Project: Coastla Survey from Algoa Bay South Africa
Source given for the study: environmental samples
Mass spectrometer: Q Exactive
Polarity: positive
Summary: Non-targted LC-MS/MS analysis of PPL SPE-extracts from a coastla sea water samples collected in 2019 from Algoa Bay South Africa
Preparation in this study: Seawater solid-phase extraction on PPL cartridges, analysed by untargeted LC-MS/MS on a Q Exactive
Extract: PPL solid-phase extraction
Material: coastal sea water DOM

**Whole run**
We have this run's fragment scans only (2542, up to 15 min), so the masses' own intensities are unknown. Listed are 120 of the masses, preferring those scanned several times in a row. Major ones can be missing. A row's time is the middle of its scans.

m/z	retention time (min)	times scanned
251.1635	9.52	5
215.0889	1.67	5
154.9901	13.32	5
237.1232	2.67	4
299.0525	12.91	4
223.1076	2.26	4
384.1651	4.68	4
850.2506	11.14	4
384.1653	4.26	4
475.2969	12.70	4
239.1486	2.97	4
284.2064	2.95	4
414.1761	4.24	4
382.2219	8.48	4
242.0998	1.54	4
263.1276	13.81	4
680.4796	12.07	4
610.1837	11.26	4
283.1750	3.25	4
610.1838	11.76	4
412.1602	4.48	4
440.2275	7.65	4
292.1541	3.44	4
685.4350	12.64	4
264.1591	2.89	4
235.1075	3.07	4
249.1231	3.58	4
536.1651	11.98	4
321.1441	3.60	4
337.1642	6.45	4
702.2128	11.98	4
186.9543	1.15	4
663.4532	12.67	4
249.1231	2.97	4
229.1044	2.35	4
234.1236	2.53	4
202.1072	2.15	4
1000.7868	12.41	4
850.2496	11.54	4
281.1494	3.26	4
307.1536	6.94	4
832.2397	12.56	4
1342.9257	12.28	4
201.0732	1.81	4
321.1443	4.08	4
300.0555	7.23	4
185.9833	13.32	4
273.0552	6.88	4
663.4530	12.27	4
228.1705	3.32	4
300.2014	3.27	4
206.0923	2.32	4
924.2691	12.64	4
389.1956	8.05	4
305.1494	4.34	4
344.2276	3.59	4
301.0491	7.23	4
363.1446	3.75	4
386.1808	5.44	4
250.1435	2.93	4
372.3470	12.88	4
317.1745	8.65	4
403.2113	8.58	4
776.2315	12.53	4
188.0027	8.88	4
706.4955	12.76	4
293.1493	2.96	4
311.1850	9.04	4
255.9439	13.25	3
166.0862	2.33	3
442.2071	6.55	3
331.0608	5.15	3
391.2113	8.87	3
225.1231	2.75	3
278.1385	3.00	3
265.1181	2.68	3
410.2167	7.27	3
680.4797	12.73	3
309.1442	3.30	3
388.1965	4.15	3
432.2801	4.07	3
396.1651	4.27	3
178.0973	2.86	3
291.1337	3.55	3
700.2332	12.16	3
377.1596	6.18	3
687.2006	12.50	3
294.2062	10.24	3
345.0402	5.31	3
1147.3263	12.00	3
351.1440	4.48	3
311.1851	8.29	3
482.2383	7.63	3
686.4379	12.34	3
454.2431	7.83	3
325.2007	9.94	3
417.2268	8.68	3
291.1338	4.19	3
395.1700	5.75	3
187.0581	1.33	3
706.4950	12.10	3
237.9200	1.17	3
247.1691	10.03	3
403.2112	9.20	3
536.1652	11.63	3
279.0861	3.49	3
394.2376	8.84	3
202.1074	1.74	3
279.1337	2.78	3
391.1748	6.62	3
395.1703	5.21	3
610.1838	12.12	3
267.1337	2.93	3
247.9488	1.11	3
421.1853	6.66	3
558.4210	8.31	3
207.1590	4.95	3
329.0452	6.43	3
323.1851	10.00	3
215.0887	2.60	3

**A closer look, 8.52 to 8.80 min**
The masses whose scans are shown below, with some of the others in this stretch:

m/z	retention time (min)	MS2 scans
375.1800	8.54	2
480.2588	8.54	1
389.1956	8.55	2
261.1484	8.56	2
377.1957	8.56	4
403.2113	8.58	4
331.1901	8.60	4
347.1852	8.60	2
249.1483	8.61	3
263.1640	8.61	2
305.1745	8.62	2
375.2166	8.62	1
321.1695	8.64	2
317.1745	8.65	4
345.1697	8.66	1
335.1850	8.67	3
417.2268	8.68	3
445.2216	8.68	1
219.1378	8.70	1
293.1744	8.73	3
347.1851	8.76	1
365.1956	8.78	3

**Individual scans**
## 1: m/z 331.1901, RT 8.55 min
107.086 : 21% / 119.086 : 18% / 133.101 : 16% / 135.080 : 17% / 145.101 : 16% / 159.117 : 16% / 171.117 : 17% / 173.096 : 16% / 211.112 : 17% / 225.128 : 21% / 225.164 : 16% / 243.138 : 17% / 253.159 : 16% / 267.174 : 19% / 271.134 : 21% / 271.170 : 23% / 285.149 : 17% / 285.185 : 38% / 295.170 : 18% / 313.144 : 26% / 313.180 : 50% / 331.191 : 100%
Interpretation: Composition C20H27O4+; not identified further.
Annotated peaks: 107.086 C8H11+ | 119.086 C9H11+ | 171.117 C13H15+ | 211.112 C15H15O+ | 225.128 C16H17O+ | 225.164 C17H21+ | 243.138 C16H19O2+ | 253.159 C18H21O+ | 267.174 C19H23O+ | 271.170 C18H23O2+ | 285.149 C18H21O3+ | 285.185 C19H25O2+ | 295.170 C20H23O2+ | 313.180 C20H25O3+ | 331.191 C20H27O4+ (precursor)

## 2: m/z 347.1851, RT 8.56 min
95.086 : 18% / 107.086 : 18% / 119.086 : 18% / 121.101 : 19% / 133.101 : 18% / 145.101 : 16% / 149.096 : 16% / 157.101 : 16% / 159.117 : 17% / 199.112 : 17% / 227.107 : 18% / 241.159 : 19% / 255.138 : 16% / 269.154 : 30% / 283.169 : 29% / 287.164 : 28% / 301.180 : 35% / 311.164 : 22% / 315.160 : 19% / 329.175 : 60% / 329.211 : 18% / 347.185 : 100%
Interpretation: Composition C20H27O5+; not identified further.
Annotated peaks: 95.086 C7H11+ | 107.086 C8H11+ | 119.086 C9H11+ | 157.101 C12H13+ | 199.112 C14H15O+ | 227.107 C15H15O2+ | 241.159 C17H21O+ | 255.138 C17H19O2+ | 269.154 C18H21O2+ | 283.169 C19H23O2+ | 287.164 C18H23O3+ | 301.180 C19H25O3+ | 311.164 C20H23O3+ | 315.160 C19H23O4+ | 329.175 C20H25O4+ | 347.185 C20H27O5+ (precursor)

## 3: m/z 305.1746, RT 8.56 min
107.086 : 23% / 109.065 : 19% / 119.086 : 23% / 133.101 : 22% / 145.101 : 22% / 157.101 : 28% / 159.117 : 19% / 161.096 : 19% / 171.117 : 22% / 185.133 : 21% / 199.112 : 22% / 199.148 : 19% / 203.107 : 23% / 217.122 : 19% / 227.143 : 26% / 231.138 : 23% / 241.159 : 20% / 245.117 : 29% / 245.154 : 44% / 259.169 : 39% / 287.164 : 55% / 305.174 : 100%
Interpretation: Composition C18H25O4+; not identified further.
Annotated peaks: 107.086 C8H11+ | 109.065 C7H9O+ | 119.086 C9H11+ | 157.101 C12H13+ | 171.117 C13H15+ | 185.133 C14H17+ | 199.112 C14H15O+ | 199.148 C15H19+ | 203.107 C13H15O2+ | 217.122 C14H17O2+ | 227.143 C16H19O+ | 231.138 C15H19O2+ | 241.159 C17H21O+ | 245.117 C15H17O3+ | 245.154 C16H21O2+ | 259.169 C17H23O2+ | 287.164 C18H23O3+ | 305.174 C18H25O4+ (precursor)

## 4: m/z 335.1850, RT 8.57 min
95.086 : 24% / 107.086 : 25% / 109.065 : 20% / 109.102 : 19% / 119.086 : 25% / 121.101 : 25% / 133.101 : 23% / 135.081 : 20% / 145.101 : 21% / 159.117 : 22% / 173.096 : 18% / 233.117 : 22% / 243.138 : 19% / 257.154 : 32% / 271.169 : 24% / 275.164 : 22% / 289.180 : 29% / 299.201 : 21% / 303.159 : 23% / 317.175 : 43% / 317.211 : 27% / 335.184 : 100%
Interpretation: Composition C19H27O5+; not identified further.
Annotated peaks: 95.086 C7H11+ | 107.086 C8H11+ | 109.065 C7H9O+ | 109.102 C8H13+ | 119.086 C9H11+ | 233.117 C14H17O3+ | 243.138 C16H19O2+ | 257.154 C17H21O2+ | 271.169 C18H23O2+ | 275.164 C17H23O3+ | 289.180 C18H25O3+ | 303.159 C18H23O4+ | 317.175 C19H25O4+ | 335.184 C19H27O5+ (precursor)

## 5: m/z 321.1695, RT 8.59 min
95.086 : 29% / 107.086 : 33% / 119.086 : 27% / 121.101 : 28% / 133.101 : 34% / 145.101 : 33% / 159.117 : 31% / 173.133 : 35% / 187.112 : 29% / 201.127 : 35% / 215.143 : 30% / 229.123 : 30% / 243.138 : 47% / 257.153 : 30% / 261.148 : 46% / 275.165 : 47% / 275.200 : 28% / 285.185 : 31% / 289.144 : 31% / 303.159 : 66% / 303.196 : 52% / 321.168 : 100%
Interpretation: Likely formula C18H24O5 ([M+H]+, ion C18H25O5+).
Annotated peaks: 95.086 C7H11+ | 107.086 C8H11+ | 119.086 C9H11+ | 173.133 C13H17+ | 187.112 C13H15O+ | 201.127 C14H17O+ | 215.143 C15H19O+ | 229.123 C15H17O2+ | 243.138 C16H19O2+ | 257.153 C17H21O2+ | 261.148 C16H21O3+ | 275.165 C17H23O3+ | 289.144 C17H21O4+ | 303.159 C18H23O4+ | 321.168 C18H25O5+ (precursor)

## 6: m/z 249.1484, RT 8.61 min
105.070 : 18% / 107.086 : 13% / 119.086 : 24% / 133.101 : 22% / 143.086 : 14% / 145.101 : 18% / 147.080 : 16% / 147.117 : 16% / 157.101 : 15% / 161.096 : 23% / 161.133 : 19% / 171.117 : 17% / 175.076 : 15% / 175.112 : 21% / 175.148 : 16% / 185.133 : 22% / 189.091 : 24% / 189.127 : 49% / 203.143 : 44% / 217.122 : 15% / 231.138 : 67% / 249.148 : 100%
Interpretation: Composition C15H21O3+; not identified further.
Annotated peaks: 105.070 C8H9+ | 107.086 C8H11+ | 119.086 C9H11+ | 143.086 C11H11+ | 147.080 C10H11O+ | 147.117 C11H15+ | 157.101 C12H13+ | 161.133 C12H17+ | 171.117 C13H15+ | 175.076 C11H11O2+ | 175.112 C12H15O+ | 175.148 C13H19+ | 185.133 C14H17+ | 189.091 C12H13O2+ | 189.127 C13H17O+ | 203.143 C14H19O+ | 217.122 C14H17O2+ | 231.138 C15H19O2+ | 249.148 C15H21O3+ (precursor)

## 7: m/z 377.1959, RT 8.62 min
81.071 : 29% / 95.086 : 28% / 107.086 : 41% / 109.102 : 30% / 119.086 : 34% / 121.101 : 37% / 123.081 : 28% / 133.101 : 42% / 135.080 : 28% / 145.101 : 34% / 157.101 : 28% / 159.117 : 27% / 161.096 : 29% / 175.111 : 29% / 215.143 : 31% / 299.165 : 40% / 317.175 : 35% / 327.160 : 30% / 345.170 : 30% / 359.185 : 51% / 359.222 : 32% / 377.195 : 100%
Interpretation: Likely formula C21H28O6 ([M+H]+, ion C21H29O6+).
Annotated peaks: 81.071 C6H9+ | 95.086 C7H11+ | 107.086 C8H11+ | 109.102 C8H13+ | 119.086 C9H11+ | 157.101 C12H13+ | 175.111 C12H15O+ | 215.143 C15H19O+ | 299.165 C19H23O3+ | 317.175 C19H25O4+ | 327.160 C20H23O4+ | 345.170 C20H25O5+ | 359.185 C21H27O5+ | 377.195 C21H29O6+ (precursor)

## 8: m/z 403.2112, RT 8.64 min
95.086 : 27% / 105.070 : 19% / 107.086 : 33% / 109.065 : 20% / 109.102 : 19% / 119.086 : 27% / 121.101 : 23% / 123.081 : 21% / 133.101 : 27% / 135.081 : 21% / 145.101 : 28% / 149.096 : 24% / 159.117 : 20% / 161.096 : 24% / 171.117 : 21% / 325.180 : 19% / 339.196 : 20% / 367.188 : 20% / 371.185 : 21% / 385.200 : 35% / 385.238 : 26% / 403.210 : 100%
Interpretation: Composition C23H31O6+; not identified further.
Annotated peaks: 95.086 C7H11+ | 105.070 C8H9+ | 107.086 C8H11+ | 109.065 C7H9O+ | 109.102 C8H13+ | 119.086 C9H11+ | 171.117 C13H15+ | 325.180 C21H25O3+ | 339.196 C22H27O3+ | 371.185 C22H27O5+ | 385.200 C23H29O5+ | 403.210 C23H31O6+ (precursor)

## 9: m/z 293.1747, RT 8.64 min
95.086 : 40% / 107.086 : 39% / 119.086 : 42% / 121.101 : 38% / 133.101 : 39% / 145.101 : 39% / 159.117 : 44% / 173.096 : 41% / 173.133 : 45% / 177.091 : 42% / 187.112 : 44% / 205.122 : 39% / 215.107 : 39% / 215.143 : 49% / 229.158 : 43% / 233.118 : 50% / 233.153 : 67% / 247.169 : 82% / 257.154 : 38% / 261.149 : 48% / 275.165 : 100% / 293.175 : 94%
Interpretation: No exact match. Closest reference: parthenolide, C=C1C(=O)OC2C1CCC(C)=CCCC1(C)OC21 ([M+H]+ 249.1485), shifted by +44.0262 (+C2H4O). (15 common, 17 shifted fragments) Likely C17H24O4, observed as [M+H]+. Treat the relationship as a lead only.
Annotated peaks: 95.086 C7H11+ | 107.086 C8H11+ | 119.086 C9H11+ | 177.091 C11H13O2+ | 187.112 C13H15O+ | 205.122 C13H17O2+ | 215.107 C14H15O2+ | 215.143 C15H19O+ | 229.158 C16H21O+ | 233.118 C14H17O3+ | 233.153 C15H21O2+ | 247.169 C16H23O2+ | 257.154 C17H21O2+ | 275.165 C17H23O3+ | 293.175 C17H25O4+ (precursor)

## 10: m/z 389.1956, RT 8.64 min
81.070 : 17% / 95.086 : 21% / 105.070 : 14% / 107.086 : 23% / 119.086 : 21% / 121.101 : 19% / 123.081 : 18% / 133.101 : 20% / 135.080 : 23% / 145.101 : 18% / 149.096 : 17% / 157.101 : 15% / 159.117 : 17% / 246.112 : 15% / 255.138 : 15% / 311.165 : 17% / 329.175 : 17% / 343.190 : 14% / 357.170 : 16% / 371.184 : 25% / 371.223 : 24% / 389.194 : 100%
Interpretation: Composition C22H29O6+; not identified further.
Annotated peaks: 81.070 C6H9+ | 95.086 C7H11+ | 105.070 C8H9+ | 107.086 C8H11+ | 119.086 C9H11+ | 157.101 C12H13+ | 255.138 C17H19O2+ | 311.165 C20H23O3+ | 329.175 C20H25O4+ | 343.190 C21H27O4+ | 357.170 C21H25O5+ | 371.184 C22H27O5+ | 389.194 C22H29O6+ (precursor)

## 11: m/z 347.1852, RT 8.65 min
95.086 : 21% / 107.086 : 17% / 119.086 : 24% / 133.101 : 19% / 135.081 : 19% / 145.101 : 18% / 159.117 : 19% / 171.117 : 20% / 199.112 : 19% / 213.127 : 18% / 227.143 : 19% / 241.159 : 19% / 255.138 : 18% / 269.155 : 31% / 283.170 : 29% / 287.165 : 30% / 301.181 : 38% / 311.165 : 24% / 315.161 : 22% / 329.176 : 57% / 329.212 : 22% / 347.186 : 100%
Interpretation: Composition C20H27O5+; not identified further.
Annotated peaks: 95.086 C7H11+ | 107.086 C8H11+ | 119.086 C9H11+ | 171.117 C13H15+ | 199.112 C14H15O+ | 213.127 C15H17O+ | 227.143 C16H19O+ | 241.159 C17H21O+ | 255.138 C17H19O2+ | 269.155 C18H21O2+ | 283.170 C19H23O2+ | 287.165 C18H23O3+ | 311.165 C20H23O3+ | 329.176 C20H25O4+ | 347.186 C20H27O5+ (precursor)

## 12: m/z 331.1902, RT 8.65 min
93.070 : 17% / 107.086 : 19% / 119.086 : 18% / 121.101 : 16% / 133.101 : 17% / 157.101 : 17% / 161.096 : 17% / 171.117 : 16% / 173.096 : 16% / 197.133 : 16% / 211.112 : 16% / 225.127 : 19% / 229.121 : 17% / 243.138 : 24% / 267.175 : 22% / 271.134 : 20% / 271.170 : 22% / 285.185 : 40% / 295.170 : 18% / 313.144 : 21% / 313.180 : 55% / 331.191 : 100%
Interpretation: Composition C20H27O4+; not identified further.
Annotated peaks: 93.070 C7H9+ | 107.086 C8H11+ | 119.086 C9H11+ | 157.101 C12H13+ | 171.117 C13H15+ | 197.133 C15H17+ | 211.112 C15H15O+ | 225.127 C16H17O+ | 243.138 C16H19O2+ | 267.175 C19H23O+ | 271.134 C17H19O3+ | 271.170 C18H23O2+ | 285.185 C19H25O2+ | 295.170 C20H23O2+ | 313.180 C20H25O3+ | 331.191 C20H27O4+ (precursor)

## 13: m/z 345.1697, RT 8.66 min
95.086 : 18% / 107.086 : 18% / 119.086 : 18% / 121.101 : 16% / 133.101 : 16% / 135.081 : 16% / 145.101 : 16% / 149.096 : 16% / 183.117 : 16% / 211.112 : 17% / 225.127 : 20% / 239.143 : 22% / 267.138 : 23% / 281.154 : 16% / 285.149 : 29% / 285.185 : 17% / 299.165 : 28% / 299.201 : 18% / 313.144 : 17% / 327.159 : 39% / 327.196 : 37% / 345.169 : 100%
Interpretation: Composition C20H25O5+; not identified further.
Annotated peaks: 95.086 C7H11+ | 107.086 C8H11+ | 119.086 C9H11+ | 183.117 C14H15+ | 211.112 C15H15O+ | 225.127 C16H17O+ | 239.143 C17H19O+ | 267.138 C18H19O2+ | 281.154 C19H21O2+ | 285.149 C18H21O3+ | 299.165 C19H23O3+ | 313.144 C19H21O4+ | 327.159 C20H23O4+ | 345.169 C20H25O5+ (precursor)

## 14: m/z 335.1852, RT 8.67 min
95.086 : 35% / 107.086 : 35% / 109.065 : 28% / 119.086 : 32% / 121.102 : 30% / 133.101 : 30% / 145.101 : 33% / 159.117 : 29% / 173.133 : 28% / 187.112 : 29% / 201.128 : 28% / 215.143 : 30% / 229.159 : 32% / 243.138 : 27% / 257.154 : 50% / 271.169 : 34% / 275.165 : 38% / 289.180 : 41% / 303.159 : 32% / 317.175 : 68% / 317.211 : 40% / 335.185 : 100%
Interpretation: Composition C19H27O5+; not identified further.
Annotated peaks: 95.086 C7H11+ | 107.086 C8H11+ | 109.065 C7H9O+ | 119.086 C9H11+ | 173.133 C13H17+ | 187.112 C13H15O+ | 201.128 C14H17O+ | 215.143 C15H19O+ | 229.159 C16H21O+ | 243.138 C16H19O2+ | 257.154 C17H21O2+ | 271.169 C18H23O2+ | 275.165 C17H23O3+ | 289.180 C18H25O3+ | 303.159 C18H23O4+ | 317.175 C19H25O4+ | 335.185 C19H27O5+ (precursor)

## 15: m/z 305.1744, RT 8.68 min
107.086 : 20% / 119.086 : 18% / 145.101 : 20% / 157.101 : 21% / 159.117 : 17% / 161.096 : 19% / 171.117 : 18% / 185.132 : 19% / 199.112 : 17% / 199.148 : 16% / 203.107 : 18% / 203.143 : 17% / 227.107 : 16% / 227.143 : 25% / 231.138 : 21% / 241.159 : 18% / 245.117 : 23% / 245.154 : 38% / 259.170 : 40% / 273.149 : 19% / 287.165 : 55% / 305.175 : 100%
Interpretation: Composition C18H25O4+; not identified further.
Annotated peaks: 107.086 C8H11+ | 119.086 C9H11+ | 157.101 C12H13+ | 171.117 C13H15+ | 185.132 C14H17+ | 199.112 C14H15O+ | 199.148 C15H19+ | 203.107 C13H15O2+ | 203.143 C14H19O+ | 227.107 C15H15O2+ | 227.143 C16H19O+ | 231.138 C15H19O2+ | 241.159 C17H21O+ | 245.117 C15H17O3+ | 245.154 C16H21O2+ | 259.170 C17H23O2+ | 273.149 C17H21O3+ | 287.165 C18H23O3+ | 305.175 C18H25O4+ (precursor)

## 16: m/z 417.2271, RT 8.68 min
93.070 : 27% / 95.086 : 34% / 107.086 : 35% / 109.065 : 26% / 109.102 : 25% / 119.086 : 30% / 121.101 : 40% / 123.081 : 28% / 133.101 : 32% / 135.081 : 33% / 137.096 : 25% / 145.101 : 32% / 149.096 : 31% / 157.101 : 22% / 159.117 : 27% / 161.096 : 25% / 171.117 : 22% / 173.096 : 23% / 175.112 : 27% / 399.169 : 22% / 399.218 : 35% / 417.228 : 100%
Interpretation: Composition C24H33O6+; not identified further.
Annotated peaks: 93.070 C7H9+ | 95.086 C7H11+ | 107.086 C8H11+ | 109.065 C7H9O+ | 109.102 C8H13+ | 119.086 C9H11+ | 137.096 C9H13O+ | 157.101 C12H13+ | 171.117 C13H15+ | 175.112 C12H15O+ | 399.218 C24H31O5+ | 417.228 C24H33O6+ (precursor)

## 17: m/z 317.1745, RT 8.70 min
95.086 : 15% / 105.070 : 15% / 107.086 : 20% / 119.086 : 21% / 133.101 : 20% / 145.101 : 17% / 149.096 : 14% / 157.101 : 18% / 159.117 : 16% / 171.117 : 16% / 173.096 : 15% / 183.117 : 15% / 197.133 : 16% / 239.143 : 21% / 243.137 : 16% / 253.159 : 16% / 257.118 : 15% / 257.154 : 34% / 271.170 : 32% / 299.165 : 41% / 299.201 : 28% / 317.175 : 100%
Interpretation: Composition C19H25O4+; not identified further.
Annotated peaks: 95.086 C7H11+ | 105.070 C8H9+ | 107.086 C8H11+ | 119.086 C9H11+ | 157.101 C12H13+ | 171.117 C13H15+ | 183.117 C14H15+ | 197.133 C15H17+ | 239.143 C17H19O+ | 243.137 C16H19O2+ | 253.159 C18H21O+ | 257.118 C16H17O3+ | 257.154 C17H21O2+ | 271.170 C18H23O2+ | 299.165 C19H23O3+ | 317.175 C19H25O4+ (precursor)

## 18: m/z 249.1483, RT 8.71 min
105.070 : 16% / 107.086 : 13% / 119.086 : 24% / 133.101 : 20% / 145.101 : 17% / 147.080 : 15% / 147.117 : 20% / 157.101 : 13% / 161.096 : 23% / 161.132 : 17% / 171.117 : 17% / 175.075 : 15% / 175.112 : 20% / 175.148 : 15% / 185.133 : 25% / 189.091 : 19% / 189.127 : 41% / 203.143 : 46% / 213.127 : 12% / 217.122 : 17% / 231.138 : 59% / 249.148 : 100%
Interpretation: Composition C15H21O3+; not identified further.
Annotated peaks: 105.070 C8H9+ | 107.086 C8H11+ | 119.086 C9H11+ | 147.080 C10H11O+ | 147.117 C11H15+ | 157.101 C12H13+ | 161.132 C12H17+ | 171.117 C13H15+ | 175.075 C11H11O2+ | 175.112 C12H15O+ | 175.148 C13H19+ | 185.133 C14H17+ | 189.091 C12H13O2+ | 189.127 C13H17O+ | 203.143 C14H19O+ | 213.127 C15H17O+ | 217.122 C14H17O2+ | 231.138 C15H19O2+ | 249.148 C15H21O3+ (precursor)

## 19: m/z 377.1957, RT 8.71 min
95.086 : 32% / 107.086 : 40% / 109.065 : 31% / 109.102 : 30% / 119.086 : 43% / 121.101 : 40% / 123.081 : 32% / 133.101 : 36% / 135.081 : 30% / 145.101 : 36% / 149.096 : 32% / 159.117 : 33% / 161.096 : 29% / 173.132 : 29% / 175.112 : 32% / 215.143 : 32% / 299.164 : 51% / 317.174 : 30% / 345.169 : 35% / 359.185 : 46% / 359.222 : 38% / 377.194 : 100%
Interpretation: Likely formula C21H28O6 ([M+H]+, ion C21H29O6+). Likely class: Prenol lipids.
Annotated peaks: 95.086 C7H11+ | 107.086 C8H11+ | 109.065 C7H9O+ | 109.102 C8H13+ | 119.086 C9H11+ | 173.132 C13H17+ | 175.112 C12H15O+ | 215.143 C15H19O+ | 299.164 C19H23O3+ | 317.174 C19H25O4+ | 345.169 C20H25O5+ | 359.185 C21H27O5+ | 377.194 C21H29O6+ (precursor)

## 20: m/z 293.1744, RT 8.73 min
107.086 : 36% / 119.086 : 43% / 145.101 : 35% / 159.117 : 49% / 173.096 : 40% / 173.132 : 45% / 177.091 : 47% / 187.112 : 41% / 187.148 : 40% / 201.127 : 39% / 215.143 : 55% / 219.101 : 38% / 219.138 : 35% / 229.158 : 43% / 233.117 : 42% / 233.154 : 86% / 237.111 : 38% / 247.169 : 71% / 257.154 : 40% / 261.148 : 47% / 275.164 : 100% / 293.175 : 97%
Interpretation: Level 3: related to the [M+H]+ ion of parthenolide, C=C1C(=O)OC2C1CCC(C)=CCCC1(C)OC21, with +C2H4O (+44.0262 Da). 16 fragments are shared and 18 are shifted. Formula C17H24O4, [M+H]+. Treat the relationship as a lead only.
Annotated peaks: 107.086 C8H11+ | 119.086 C9H11+ | 177.091 C11H13O2+ | 187.112 C13H15O+ | 187.148 C14H19+ | 201.127 C14H17O+ | 215.143 C15H19O+ | 219.101 C13H15O3+ | 219.138 C14H19O2+ | 229.158 C16H21O+ | 233.117 C14H17O3+ | 233.154 C15H21O2+ | 247.169 C16H23O2+ | 257.154 C17H21O2+ | 275.164 C17H23O3+ | 293.175 C17H25O4+ (precursor)

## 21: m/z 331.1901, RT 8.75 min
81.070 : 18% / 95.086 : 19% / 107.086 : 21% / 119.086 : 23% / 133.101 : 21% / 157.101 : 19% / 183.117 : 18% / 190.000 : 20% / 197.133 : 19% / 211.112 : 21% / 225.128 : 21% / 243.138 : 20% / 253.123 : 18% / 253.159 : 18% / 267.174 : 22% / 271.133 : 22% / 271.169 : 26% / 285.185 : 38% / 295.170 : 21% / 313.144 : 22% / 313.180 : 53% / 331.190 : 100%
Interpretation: Composition C20H27O4+; not identified further.
Annotated peaks: 81.070 C6H9+ | 95.086 C7H11+ | 107.086 C8H11+ | 119.086 C9H11+ | 157.101 C12H13+ | 183.117 C14H15+ | 197.133 C15H17+ | 211.112 C15H15O+ | 225.128 C16H17O+ | 243.138 C16H19O2+ | 253.123 C17H17O2+ | 253.159 C18H21O+ | 267.174 C19H23O+ | 271.133 C17H19O3+ | 271.169 C18H23O2+ | 285.185 C19H25O2+ | 295.170 C20H23O2+ | 313.180 C20H25O3+ | 331.190 C20H27O4+ (precursor)

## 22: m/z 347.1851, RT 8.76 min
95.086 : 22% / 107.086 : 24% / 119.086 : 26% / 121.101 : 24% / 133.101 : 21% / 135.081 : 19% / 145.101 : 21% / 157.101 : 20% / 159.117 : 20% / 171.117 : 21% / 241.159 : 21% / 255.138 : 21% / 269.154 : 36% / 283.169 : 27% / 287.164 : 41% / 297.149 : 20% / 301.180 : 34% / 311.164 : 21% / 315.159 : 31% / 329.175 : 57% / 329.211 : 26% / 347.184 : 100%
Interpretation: Composition C20H27O5+; not identified further.
Annotated peaks: 95.086 C7H11+ | 107.086 C8H11+ | 119.086 C9H11+ | 157.101 C12H13+ | 171.117 C13H15+ | 241.159 C17H21O+ | 255.138 C17H19O2+ | 269.154 C18H21O2+ | 283.169 C19H23O2+ | 287.164 C18H23O3+ | 297.149 C19H21O3+ | 301.180 C19H25O3+ | 311.164 C20H23O3+ | 315.159 C19H23O4+ | 329.175 C20H25O4+ | 347.184 C20H27O5+ (precursor)

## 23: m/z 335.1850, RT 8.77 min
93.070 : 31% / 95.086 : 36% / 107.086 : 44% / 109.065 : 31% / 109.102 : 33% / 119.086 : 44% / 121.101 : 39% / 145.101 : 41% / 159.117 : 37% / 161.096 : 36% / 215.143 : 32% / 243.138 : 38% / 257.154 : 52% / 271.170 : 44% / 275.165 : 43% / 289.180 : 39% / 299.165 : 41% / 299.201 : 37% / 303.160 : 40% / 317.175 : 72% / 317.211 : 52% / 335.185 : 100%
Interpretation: Composition C19H27O5+; not identified further.
Annotated peaks: 93.070 C7H9+ | 95.086 C7H11+ | 107.086 C8H11+ | 109.065 C7H9O+ | 109.102 C8H13+ | 119.086 C9H11+ | 215.143 C15H19O+ | 243.138 C16H19O2+ | 257.154 C17H21O2+ | 271.170 C18H23O2+ | 275.165 C17H23O3+ | 289.180 C18H25O3+ | 299.165 C19H23O3+ | 303.160 C18H23O4+ | 317.175 C19H25O4+ | 335.185 C19H27O5+ (precursor)

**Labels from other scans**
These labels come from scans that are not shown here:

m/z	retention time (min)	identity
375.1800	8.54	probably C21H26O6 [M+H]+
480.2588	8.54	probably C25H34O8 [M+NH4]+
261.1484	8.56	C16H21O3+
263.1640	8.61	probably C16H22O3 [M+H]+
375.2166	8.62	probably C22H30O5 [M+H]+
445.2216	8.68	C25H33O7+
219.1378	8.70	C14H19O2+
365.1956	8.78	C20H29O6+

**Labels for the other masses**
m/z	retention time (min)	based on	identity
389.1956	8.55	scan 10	C22H29O6+
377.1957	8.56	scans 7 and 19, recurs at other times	probably C21H28O6 [M+H]+ (perhaps background, or a peak's tail)
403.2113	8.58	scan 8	C23H31O6+
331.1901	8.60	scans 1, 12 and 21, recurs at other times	C20H27O4+ (perhaps background, or a peak's tail)
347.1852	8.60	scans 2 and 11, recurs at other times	C20H27O5+ (perhaps background, or a peak's tail)
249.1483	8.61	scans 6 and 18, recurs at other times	C15H21O3+ (perhaps background, or a peak's tail)
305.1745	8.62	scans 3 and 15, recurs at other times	C18H25O4+ (perhaps background, or a peak's tail)
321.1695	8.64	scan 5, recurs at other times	probably C18H24O5 [M+H]+ (perhaps background, or a peak's tail)
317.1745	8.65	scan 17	C19H25O4+
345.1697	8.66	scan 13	C20H25O5+
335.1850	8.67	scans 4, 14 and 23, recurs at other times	C19H27O5+ (perhaps background, or a peak's tail)
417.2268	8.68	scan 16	C24H33O6+
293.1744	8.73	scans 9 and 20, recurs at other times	probably C17H24O4 [M+H]+ (perhaps background, or a peak's tail)
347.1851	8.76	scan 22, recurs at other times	C20H27O5+ (perhaps background, or a peak's tail)